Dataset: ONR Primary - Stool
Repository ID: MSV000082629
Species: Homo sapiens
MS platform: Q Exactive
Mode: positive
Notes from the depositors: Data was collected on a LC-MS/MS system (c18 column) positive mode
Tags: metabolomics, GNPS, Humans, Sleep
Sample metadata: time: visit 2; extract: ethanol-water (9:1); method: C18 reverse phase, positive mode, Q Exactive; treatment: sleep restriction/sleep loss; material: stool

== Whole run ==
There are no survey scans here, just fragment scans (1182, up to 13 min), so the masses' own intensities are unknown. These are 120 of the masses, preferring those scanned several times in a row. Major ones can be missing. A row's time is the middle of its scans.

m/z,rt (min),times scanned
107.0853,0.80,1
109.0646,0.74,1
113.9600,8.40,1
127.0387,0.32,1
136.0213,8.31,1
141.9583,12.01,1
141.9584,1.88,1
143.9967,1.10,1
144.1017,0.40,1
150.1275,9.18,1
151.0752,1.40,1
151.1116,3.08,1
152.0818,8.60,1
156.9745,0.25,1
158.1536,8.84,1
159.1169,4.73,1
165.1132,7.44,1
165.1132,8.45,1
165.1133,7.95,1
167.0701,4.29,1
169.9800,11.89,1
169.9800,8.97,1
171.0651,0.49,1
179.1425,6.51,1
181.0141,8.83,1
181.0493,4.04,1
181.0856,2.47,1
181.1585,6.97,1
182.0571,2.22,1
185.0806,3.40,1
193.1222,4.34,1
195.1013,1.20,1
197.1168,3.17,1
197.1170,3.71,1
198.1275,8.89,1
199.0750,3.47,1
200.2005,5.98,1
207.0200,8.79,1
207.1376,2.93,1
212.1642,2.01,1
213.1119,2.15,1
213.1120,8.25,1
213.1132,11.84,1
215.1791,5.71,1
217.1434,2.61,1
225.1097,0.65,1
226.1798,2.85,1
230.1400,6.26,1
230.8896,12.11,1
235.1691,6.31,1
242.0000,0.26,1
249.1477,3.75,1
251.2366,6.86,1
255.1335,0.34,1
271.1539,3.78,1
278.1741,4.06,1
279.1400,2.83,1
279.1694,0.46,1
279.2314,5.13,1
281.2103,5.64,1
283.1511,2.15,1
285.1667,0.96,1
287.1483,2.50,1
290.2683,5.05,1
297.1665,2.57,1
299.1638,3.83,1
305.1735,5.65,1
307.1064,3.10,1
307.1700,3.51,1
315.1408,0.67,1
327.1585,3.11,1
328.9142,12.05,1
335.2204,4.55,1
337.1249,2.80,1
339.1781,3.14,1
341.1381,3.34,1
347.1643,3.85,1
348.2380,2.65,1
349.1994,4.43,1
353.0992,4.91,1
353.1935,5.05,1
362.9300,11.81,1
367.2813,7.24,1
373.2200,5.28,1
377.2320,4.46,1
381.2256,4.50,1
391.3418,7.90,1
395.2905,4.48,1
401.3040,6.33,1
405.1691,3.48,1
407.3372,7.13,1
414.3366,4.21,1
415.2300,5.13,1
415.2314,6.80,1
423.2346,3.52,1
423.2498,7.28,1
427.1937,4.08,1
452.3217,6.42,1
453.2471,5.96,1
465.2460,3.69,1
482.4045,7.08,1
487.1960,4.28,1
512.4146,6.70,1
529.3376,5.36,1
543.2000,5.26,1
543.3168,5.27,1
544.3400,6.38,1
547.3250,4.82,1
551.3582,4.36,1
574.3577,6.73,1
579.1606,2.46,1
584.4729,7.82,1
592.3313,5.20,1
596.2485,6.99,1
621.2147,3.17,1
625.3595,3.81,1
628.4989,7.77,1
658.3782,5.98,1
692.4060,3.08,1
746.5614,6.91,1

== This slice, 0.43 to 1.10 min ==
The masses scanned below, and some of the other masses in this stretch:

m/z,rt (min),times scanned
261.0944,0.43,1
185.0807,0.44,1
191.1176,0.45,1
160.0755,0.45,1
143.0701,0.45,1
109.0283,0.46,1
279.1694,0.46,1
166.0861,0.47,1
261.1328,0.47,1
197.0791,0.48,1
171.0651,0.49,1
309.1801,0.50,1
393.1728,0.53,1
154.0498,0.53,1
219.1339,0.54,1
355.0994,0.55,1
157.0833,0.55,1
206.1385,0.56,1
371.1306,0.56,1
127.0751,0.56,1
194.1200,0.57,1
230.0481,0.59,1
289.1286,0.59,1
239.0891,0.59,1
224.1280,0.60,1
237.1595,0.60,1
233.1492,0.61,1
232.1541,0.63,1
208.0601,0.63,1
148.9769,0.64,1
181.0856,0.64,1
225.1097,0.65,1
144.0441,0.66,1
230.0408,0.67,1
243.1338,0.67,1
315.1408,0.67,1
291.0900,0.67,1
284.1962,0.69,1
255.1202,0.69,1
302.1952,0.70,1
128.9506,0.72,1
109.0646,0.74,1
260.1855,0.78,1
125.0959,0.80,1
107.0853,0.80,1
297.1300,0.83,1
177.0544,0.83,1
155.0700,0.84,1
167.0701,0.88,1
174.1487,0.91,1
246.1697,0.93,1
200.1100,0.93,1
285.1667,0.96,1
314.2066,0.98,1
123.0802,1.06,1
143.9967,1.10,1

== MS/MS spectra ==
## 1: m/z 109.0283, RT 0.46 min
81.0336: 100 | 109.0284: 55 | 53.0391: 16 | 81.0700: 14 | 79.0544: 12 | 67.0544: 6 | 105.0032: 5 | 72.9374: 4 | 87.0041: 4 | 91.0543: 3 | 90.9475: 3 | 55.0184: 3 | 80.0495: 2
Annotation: The ion is C6H5O2+.
Candidates, with the chance of each: 1,4-benzoquinone, O=C1C=CC(=O)C=C1 as [M+H]+ (0.27); 5-Hydroxymethyl-2-furancarboxaldehyde, O=Cc1ccc(CO)o1 as [M+H-H2O]+ (0.10); 1,2-Benzoquinone, O=C1C=CC=CC1=O as [M+H]+ (0.06); none of these (0.57)
Annotated peaks: 53.0391 = C4H5+ loss of C2O2; 81.0336 = C5H5O+ loss of CO; 109.0284 = C6H5O2+ precursor

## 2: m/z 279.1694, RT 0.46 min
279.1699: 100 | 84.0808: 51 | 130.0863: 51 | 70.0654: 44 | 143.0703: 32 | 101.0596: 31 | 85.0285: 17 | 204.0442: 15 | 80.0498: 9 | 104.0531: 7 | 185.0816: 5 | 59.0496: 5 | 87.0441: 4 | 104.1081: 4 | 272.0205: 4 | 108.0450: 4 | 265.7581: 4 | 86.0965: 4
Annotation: Tentative composition C15H23N2O3+. A better scan would help confirm this.
Annotated peaks: 59.0496 = C3H7O+; 70.0654 = C4H8N+; 80.0498 = C5H6N+; 84.0808 = C5H10N+; 85.0285 = C4H5O2+; 86.0965 = C5H12N+; 87.0441 = C4H7O2+; 101.0596 = C5H9O2+; 108.0450 = C6H6NO+; 130.0863 = C6H12NO2+; 143.0703 = C7H11O3+; 279.1699 = C15H23N2O3+ precursor

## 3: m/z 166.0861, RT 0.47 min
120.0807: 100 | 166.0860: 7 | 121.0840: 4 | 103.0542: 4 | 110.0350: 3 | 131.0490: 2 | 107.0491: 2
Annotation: The ion is C9H12NO2+. Class: Carboxylic acids and derivatives.
Annotated peaks: 120.0807 = C8H10N+ loss of CH2O2; 166.0860 = C9H12NO2+ precursor

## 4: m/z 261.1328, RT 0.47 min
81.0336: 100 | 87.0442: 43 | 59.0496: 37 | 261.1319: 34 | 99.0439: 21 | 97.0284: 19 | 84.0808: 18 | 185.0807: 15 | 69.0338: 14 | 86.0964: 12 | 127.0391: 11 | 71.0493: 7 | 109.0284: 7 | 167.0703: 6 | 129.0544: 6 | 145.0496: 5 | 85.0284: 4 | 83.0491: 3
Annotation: By mass alone: 145.0496 C6H9O4+, 129.0544 C6H9O3+, 127.0391 C6H7O3+, 99.0439 C5H7O2+, 97.0284 C5H5O2+, 87.0442 C4H7O2+, 86.0964 C5H12N+, 84.0808 C5H10N+, 81.0336 C5H5O+, 71.0493 C4H7O+, 69.0338 C4H5O+, 59.0496 C3H7O+. Commonly read as 84.0808 (lysine or pipecolate immonium), though other structures fit.

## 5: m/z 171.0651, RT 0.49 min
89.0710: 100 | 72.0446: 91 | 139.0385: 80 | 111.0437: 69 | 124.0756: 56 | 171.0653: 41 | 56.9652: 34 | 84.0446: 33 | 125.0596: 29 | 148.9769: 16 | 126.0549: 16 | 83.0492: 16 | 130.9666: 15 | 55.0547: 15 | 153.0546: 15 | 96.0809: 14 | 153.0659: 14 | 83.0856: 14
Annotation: Likely formula C8H10O4 ([M+H]+, ion C8H11O4+).

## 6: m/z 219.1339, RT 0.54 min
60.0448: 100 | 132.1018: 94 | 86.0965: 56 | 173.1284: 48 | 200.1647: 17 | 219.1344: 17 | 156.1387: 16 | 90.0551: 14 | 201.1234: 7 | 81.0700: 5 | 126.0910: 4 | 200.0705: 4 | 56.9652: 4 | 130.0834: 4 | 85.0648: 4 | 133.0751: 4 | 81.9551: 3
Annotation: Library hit: Serylleucine; C9H18N2O4; [M+H]+; CC(C)CC(NC(=O)C(N)CO)C(=O)O. Regioisomers cannot be ruled out by MS2. Compound class: Organic acids and derivatives / Carboxylic acids and derivatives.
Annotated peaks: 60.0448 = C2H6NO+; 86.0965 = C5H12N+; 90.0551 = C3H8NO2+; 126.0910 = C7H12NO+ loss of C2H7NO3; 132.1018 = C6H14NO2+ loss of C3H5NO2; 173.1284 = C8H17N2O2+ loss of CH2O2; 201.1234 = C9H17N2O3+ loss of H2O; 219.1344 = C9H19N2O4+ precursor

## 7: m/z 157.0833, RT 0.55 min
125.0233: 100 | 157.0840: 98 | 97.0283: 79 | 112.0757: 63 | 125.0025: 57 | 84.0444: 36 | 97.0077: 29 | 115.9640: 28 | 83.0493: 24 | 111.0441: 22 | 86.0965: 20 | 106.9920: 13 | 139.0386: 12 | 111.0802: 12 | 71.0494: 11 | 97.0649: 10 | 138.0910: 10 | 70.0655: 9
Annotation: By mass alone: 112.0757 C6H10NO+, 111.0441 C6H7O2+, 97.0283 C5H5O2+, 84.0444 C4H6NO+, 83.0493 C5H7O+. Commonly read as 84.0444 (glutamate or glutamine fragment), though other structures fit.

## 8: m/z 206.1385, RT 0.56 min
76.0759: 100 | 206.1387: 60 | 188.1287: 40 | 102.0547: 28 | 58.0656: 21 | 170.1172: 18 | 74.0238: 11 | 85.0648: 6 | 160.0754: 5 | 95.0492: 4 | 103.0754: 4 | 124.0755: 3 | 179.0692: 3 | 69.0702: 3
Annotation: Dexpanthenol, C9H19NO4, [M+H]+, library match (level 2). SMILES OCC(C)(C)C(O)C(=O)NCCCO.
Annotated peaks: 58.0656 = C3H8N+; 69.0702 = C5H9+; 74.0238 = C2H4NO2+; 76.0759 = C3H10NO+; 85.0648 = C5H9O+; 95.0492 = C6H7O+; 102.0547 = C4H8NO2+ (piece *C(=O)NCCCO); 103.0754 = C5H11O2+ (piece *C(O)C(C)(C)CO); 124.0755 = C7H10NO+; 170.1172 = C9H16NO2+ loss of 2 H2O; 188.1287 = C9H18NO3+ loss of H2O; 206.1387 = C9H20NO4+ precursor

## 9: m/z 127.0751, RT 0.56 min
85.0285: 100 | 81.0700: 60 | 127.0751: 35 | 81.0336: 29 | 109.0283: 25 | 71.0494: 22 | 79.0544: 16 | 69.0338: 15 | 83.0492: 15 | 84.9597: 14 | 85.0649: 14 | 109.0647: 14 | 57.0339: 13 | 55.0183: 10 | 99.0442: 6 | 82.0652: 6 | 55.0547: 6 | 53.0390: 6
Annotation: The ion is C7H11O2+.
Annotated peaks: 53.0390 = C4H5+ loss of C3H6O2; 55.0183 = C3H3O+ loss of C4H8O; 55.0547 = C4H7+ loss of C3H4O2; 57.0339 = C3H5O+ loss of C4H6O; 69.0338 = C4H5O+ loss of C3H6O; 71.0494 = C4H7O+ loss of C3H4O; 79.0544 = C6H7+ loss of CH4O2; 81.0336 = C5H5O+ loss of C2H6O; 81.0700 = C6H9+ loss of CH2O2; 83.0492 = C5H7O+ loss of C2H4O; 85.0285 = C4H5O2+ loss of C3H6; 85.0649 = C5H9O+ loss of C2H2O; 99.0442 = C5H7O2+ loss of C2H4; 109.0647 = C7H9O+ loss of H2O; 127.0751 = C7H11O2+ precursor

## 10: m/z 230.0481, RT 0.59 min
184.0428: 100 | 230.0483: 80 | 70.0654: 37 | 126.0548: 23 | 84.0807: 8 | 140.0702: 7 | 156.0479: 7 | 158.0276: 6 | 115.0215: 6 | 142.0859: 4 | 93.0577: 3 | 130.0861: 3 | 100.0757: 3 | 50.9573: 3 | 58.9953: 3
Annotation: The ion is C9H12NO4S+.
Annotated peaks: 70.0654 = C4H8N+; 84.0807 = C5H10N+; 115.0215 = C5H7OS+; 126.0548 = C6H8NO2+; 140.0702 = C7H10NO2+ loss of C2H2O2S; 156.0479 = C7H10NOS+ loss of C2H2O3; 158.0276 = C6H8NO2S+ loss of C3H4O2; 184.0428 = C8H10NO2S+ loss of CH2O2; 230.0483 = C9H12NO4S+ precursor

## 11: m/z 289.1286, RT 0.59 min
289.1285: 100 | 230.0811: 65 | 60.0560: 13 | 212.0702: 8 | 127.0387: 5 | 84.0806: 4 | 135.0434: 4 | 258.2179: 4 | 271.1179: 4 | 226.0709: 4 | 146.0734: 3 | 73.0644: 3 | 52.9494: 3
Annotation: Tentative composition C14H17N4O3+.
Annotated peaks: 73.0644 = C4H9O+; 84.0806 = C5H10N+; 127.0387 = C6H7O3+; 135.0434 = C8H7O2+; 212.0702 = C13H10NO2+ loss of CH7N3O; 230.0811 = C13H12NO3+ loss of CH5N3; 271.1179 = C14H15N4O2+ loss of H2O; 289.1285 = C14H17N4O3+ precursor

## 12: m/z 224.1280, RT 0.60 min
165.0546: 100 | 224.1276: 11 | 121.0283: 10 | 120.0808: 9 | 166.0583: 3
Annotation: Likely formula C12H18NO3 ([M]+, ion C12H18NO3+). Class: Benzene and substituted derivatives.
Candidates for C12H18NO3 [M]+, with the chance of each: 4-Hydroxybenzoylcholine, C[N+](C)(C)CCOC(=O)c1ccc(O)cc1 (0.32); none of these (0.68)
Annotated peaks: 120.0808 = C8H10N+; 121.0283 = C7H5O2+; 165.0546 = C9H9O3+ loss of C3H9N; 224.1276 = C12H18NO3+ precursor

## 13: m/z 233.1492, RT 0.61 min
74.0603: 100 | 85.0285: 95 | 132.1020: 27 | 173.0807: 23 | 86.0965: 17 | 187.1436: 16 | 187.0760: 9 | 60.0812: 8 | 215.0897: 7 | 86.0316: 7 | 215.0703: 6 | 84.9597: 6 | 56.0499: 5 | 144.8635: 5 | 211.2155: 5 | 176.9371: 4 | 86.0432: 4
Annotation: Likely formula C10H20N2O4 ([M+H]+, ion C10H21N2O4+). Class: Carboxylic acids and derivatives.
Annotated peaks: 56.0499 = C3H6N+; 60.0812 = C3H10N+; 74.0603 = C3H8NO+; 85.0285 = C4H5O2+; 86.0965 = C5H12N+; 132.1020 = C6H14NO2+; 173.0807 = C8H13O4+ loss of C2H8N2; 187.1436 = C9H19N2O2+ loss of CH2O2

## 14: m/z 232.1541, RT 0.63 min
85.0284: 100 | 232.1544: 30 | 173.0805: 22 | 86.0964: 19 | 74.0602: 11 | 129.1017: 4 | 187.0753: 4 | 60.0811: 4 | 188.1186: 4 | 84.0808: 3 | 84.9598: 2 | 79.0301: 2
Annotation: CAR 4:0, C11H21NO4, [M+H]+; acylcarnitine by its class-specific fragments.
Annotated peaks: 74.0602 = C3H8NO+; 85.0284 = C4H5O2+; 86.0964 = C5H12N+; 173.0805 = C8H13O4+ loss of C3H9N; 232.1544 = C11H22NO4+ precursor

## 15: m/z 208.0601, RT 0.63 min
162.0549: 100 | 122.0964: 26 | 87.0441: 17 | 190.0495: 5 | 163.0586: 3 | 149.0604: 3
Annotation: Likely formula C10H9NO4 ([M+H]+, ion C10H10NO4+).
Candidates for C10H9NO4 [M+H]+, with the chance of each: 2-(5,6-dihydroxy-1H-indol-3-yl)acetic acid, O=C(O)Cc1c[nH]c2cc(O)c(O)cc12 (0.04); JS-1, O=C(O)C1Cc2cc(O)c(O)cc2C=N1 (0.03); 6,7-dihydro-5H-[1,3]dioxolo[4,5-f]indole-6-carboxylic acid, O=C(O)C1Cc2cc3c(cc2N1)OCO3 (0.03); none of these (0.90)
Annotated peaks: 87.0441 = C4H7O2+; 162.0549 = C9H8NO2+ loss of CH2O2; 190.0495 = C10H8NO3+ loss of H2O

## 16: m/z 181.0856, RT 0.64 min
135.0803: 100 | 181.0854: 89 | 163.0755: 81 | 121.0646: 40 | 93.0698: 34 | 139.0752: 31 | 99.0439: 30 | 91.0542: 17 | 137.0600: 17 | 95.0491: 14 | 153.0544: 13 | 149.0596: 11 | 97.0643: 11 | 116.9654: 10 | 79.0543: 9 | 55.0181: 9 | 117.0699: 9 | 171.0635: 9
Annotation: Likely formula C10H12O3 ([M+H]+, ion C10H13O3+).
Annotated peaks: 55.0181 = C3H3O+; 79.0543 = C6H7+; 91.0542 = C7H7+ loss of C3H6O3; 93.0698 = C7H9+ loss of C3H4O3; 95.0491 = C6H7O+ loss of C4H6O2; 97.0643 = C6H9O+ loss of C4H4O2; 99.0439 = C5H7O2+ loss of C5H6O; 117.0699 = C9H9+ loss of CH2O2 + H2O; 121.0646 = C8H9O+ loss of C2H4O2; 135.0803 = C9H11O+ loss of CH2O2; 137.0600 = C8H9O2+ loss of C2H4O; 139.0752 = C8H11O2+ loss of C2H2O; 149.0596 = C9H9O2+ loss of CH4O; 153.0544 = C8H9O3+ loss of C2H4; 163.0755 = C10H11O2+ loss of H2O; 181.0854 = C10H13O3+ precursor

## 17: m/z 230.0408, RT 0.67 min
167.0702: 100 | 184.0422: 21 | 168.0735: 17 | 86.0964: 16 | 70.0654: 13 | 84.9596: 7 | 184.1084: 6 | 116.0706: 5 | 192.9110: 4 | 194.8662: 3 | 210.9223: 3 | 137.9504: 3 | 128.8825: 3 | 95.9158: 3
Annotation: By mass alone: 116.0706 C5H10NO2+, 70.0654 C4H8N+.

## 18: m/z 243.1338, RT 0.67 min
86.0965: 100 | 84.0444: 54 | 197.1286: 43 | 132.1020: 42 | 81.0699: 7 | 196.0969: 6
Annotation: The ion is C11H19N2O4+. Class: Carboxylic acids and derivatives.
Annotated peaks: 81.0699 = C6H9+; 84.0444 = C4H6NO+; 86.0965 = C5H12N+; 132.1020 = C6H14NO2+; 196.0969 = C10H14NO3+ loss of CH5NO; 197.1286 = C10H17N2O2+ loss of CH2O2

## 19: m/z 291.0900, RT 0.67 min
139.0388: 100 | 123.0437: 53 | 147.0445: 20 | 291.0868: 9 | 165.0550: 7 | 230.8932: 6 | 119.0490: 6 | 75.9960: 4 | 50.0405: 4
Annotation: By mass alone: 139.0388 C7H7O3+, 123.0437 C7H7O2+.

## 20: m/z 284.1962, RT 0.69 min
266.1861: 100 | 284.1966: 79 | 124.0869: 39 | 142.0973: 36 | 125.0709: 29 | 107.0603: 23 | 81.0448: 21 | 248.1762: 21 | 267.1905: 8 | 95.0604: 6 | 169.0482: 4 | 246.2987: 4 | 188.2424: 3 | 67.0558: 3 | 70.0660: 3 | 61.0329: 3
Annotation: Likely formula C14H25N3O3 ([M+H]+, ion C14H26N3O3+).
Candidates for C14H25N3O3 [M+H]+, with the chance of each: CCCCCC(O)CC(=O)NC(CO)Cc1cnc[nH]1 (in silico) (0.07); CCC(O)CCCCC(=O)NC(CO)Cc1cnc[nH]1 (in silico) (0.03); O=C(CCCCCCCO)NC(CO)Cc1cnc[nH]1 (in silico) (0.03); none of these (0.87)
Annotated peaks: 81.0448 = C4H5N2+; 95.0604 = C5H7N2+; 107.0603 = C6H7N2+; 124.0869 = C6H10N3+; 125.0709 = C6H9N2O+; 142.0973 = C6H12N3O+; 248.1762 = C14H22N3O+ loss of 2 H2O; 266.1861 = C14H24N3O2+ loss of H2O; 284.1966 = C14H26N3O3+ precursor

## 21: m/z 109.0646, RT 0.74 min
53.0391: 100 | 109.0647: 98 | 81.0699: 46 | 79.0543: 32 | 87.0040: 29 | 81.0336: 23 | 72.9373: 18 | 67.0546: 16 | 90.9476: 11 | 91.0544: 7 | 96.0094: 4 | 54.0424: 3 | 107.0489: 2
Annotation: Likely formula C7H8O ([M+H]+, ion C7H9O+).
Candidates for C7H8O [M+H]+, with the chance of each: 2-Allylfuran, C=CCc1ccco1 (0.06); 3-prop-2-enylfuran, C=CCc1ccoc1 (0.04); none of these (0.90)
Annotated peaks: 53.0391 = C4H5+ loss of C3H4O; 67.0546 = C5H7+ loss of C2H2O; 79.0543 = C6H7+ loss of CH2O; 81.0336 = C5H5O+ loss of C2H4; 81.0699 = C6H9+ loss of CO; 91.0544 = C7H7+ loss of H2O; 109.0647 = C7H9O+ precursor

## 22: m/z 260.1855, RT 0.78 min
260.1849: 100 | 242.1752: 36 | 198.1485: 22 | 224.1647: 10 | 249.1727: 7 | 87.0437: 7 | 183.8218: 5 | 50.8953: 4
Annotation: The ion is C13H26NO4+.
Annotated peaks: 87.0437 = C4H7O2+; 198.1485 = C11H20NO2+ loss of C2H6O2; 224.1647 = C13H22NO2+ loss of 2 H2O; 242.1752 = C13H24NO3+ loss of H2O; 260.1849 = C13H26NO4+ precursor

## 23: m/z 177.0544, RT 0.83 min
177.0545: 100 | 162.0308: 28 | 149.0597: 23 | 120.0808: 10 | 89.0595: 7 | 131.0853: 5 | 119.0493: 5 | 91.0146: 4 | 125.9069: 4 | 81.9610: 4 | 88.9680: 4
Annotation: Losses from the precursor: CO to 149.0597.

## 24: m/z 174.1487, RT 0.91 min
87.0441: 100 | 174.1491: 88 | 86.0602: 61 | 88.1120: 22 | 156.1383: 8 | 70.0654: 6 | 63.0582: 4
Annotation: Likely formula C9H19NO2 ([M+H]+, ion C9H20NO2+). Class: Carboxylic acids and derivatives.
Candidates for C9H19NO2 [M+H]+, with the chance of each: 4-(pentylamino)butanoic acid, CCCCCNCCCC(=O)O (0.31); 4-(3-methylbutylamino)butanoic acid, CC(C)CCNCCCC(=O)O (0.05); none of these (0.64)
Annotated peaks: 70.0654 = C4H8N+; 86.0602 = C4H8NO+ loss of C5H12O; 87.0441 = C4H7O2+ loss of C5H13N; 88.1120 = C5H14N+ loss of C4H6O2; 156.1383 = C9H18NO+ loss of H2O; 174.1491 = C9H20NO2+ precursor

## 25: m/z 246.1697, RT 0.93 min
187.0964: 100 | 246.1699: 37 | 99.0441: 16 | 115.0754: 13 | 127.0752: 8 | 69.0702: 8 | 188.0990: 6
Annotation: Tentative composition C12H24NO4+. Class: Organonitrogen compounds.
Annotated peaks: 69.0702 = C5H9+; 99.0441 = C5H7O2+; 115.0754 = C6H11O2+; 127.0752 = C7H11O2+; 187.0964 = C9H15O4+ loss of C3H9N; 246.1699 = C12H24NO4+ precursor

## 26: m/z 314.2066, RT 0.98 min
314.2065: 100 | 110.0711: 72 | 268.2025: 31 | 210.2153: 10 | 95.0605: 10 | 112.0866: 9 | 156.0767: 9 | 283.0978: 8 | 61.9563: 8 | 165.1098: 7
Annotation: The ion is C15H28N3O4+.
Annotated peaks: 95.0605 = C5H7N2+; 110.0711 = C5H8N3+; 112.0866 = C5H10N3+; 156.0767 = C6H10N3O2+; 268.2025 = C14H26N3O2+ loss of CH2O2; 314.2065 = C15H28N3O4+ precursor

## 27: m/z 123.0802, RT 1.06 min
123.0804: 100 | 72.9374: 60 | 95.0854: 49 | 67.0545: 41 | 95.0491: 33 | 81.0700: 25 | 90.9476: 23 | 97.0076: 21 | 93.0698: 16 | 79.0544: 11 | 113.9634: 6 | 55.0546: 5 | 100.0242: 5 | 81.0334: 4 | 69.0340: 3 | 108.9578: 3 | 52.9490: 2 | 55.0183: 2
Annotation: The ion is C8H11O+.
Annotated peaks: 55.0183 = C3H3O+ loss of C5H8; 55.0546 = C4H7+ loss of C4H4O; 67.0545 = C5H7+ loss of C3H4O; 69.0340 = C4H5O+ loss of C4H6; 79.0544 = C6H7+ loss of C2H4O; 81.0334 = C5H5O+ loss of C3H6; 81.0700 = C6H9+ loss of C2H2O; 93.0698 = C7H9+ loss of CH2O; 95.0491 = C6H7O+ loss of C2H4; 95.0854 = C7H11+ loss of CO; 123.0804 = C8H11O+ precursor

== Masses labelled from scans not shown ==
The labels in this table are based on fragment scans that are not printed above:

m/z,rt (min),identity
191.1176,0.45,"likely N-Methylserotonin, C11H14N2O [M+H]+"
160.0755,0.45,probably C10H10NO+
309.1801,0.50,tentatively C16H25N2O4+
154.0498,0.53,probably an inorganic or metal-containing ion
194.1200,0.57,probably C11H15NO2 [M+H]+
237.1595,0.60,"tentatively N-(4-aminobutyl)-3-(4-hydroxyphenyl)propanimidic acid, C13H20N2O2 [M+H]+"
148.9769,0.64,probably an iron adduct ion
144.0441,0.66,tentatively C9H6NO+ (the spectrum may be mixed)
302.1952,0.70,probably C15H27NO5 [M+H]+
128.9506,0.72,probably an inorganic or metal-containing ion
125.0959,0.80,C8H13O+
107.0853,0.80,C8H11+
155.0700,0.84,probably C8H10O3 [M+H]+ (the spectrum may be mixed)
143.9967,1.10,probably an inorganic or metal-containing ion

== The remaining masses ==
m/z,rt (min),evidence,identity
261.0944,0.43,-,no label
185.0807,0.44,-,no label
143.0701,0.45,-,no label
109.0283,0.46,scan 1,C6H5O2+
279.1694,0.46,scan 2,tentatively C15H23N2O3+
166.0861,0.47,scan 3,C9H12NO2+
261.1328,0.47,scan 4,no label
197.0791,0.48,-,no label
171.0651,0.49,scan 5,probably C8H10O4 [M+H]+
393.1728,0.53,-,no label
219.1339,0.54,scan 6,"putatively Serylleucine or an isomer, C9H18N2O4 [M+H]+"
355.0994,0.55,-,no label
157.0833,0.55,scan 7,no label
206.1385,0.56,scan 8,"putatively Dexpanthenol, C9H19NO4 [M+H]+"
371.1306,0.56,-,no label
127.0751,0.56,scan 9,C7H11O2+
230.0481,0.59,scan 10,C9H12NO4S+
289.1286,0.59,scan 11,tentatively C14H17N4O3+
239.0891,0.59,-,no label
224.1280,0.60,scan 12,probably C12H18NO3 [M]+
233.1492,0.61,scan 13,probably C10H20N2O4 [M+H]+
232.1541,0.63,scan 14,"CAR 4:0, C11H21NO4 [M+H]+"
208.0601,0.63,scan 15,probably C10H9NO4 [M+H]+
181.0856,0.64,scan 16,probably C10H12O3 [M+H]+
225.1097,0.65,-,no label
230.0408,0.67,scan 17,no label
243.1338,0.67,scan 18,C11H19N2O4+
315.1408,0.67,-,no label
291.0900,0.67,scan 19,no label
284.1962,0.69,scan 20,probably C14H25N3O3 [M+H]+
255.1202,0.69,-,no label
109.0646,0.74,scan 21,probably C7H8O [M+H]+
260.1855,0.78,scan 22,C13H26NO4+
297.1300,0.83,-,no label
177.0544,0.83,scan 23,no label
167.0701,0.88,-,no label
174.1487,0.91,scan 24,probably C9H19NO2 [M+H]+
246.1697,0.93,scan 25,tentatively C12H24NO4+
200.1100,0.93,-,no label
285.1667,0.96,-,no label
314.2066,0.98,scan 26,C15H28N3O4+
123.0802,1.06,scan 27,C8H11O+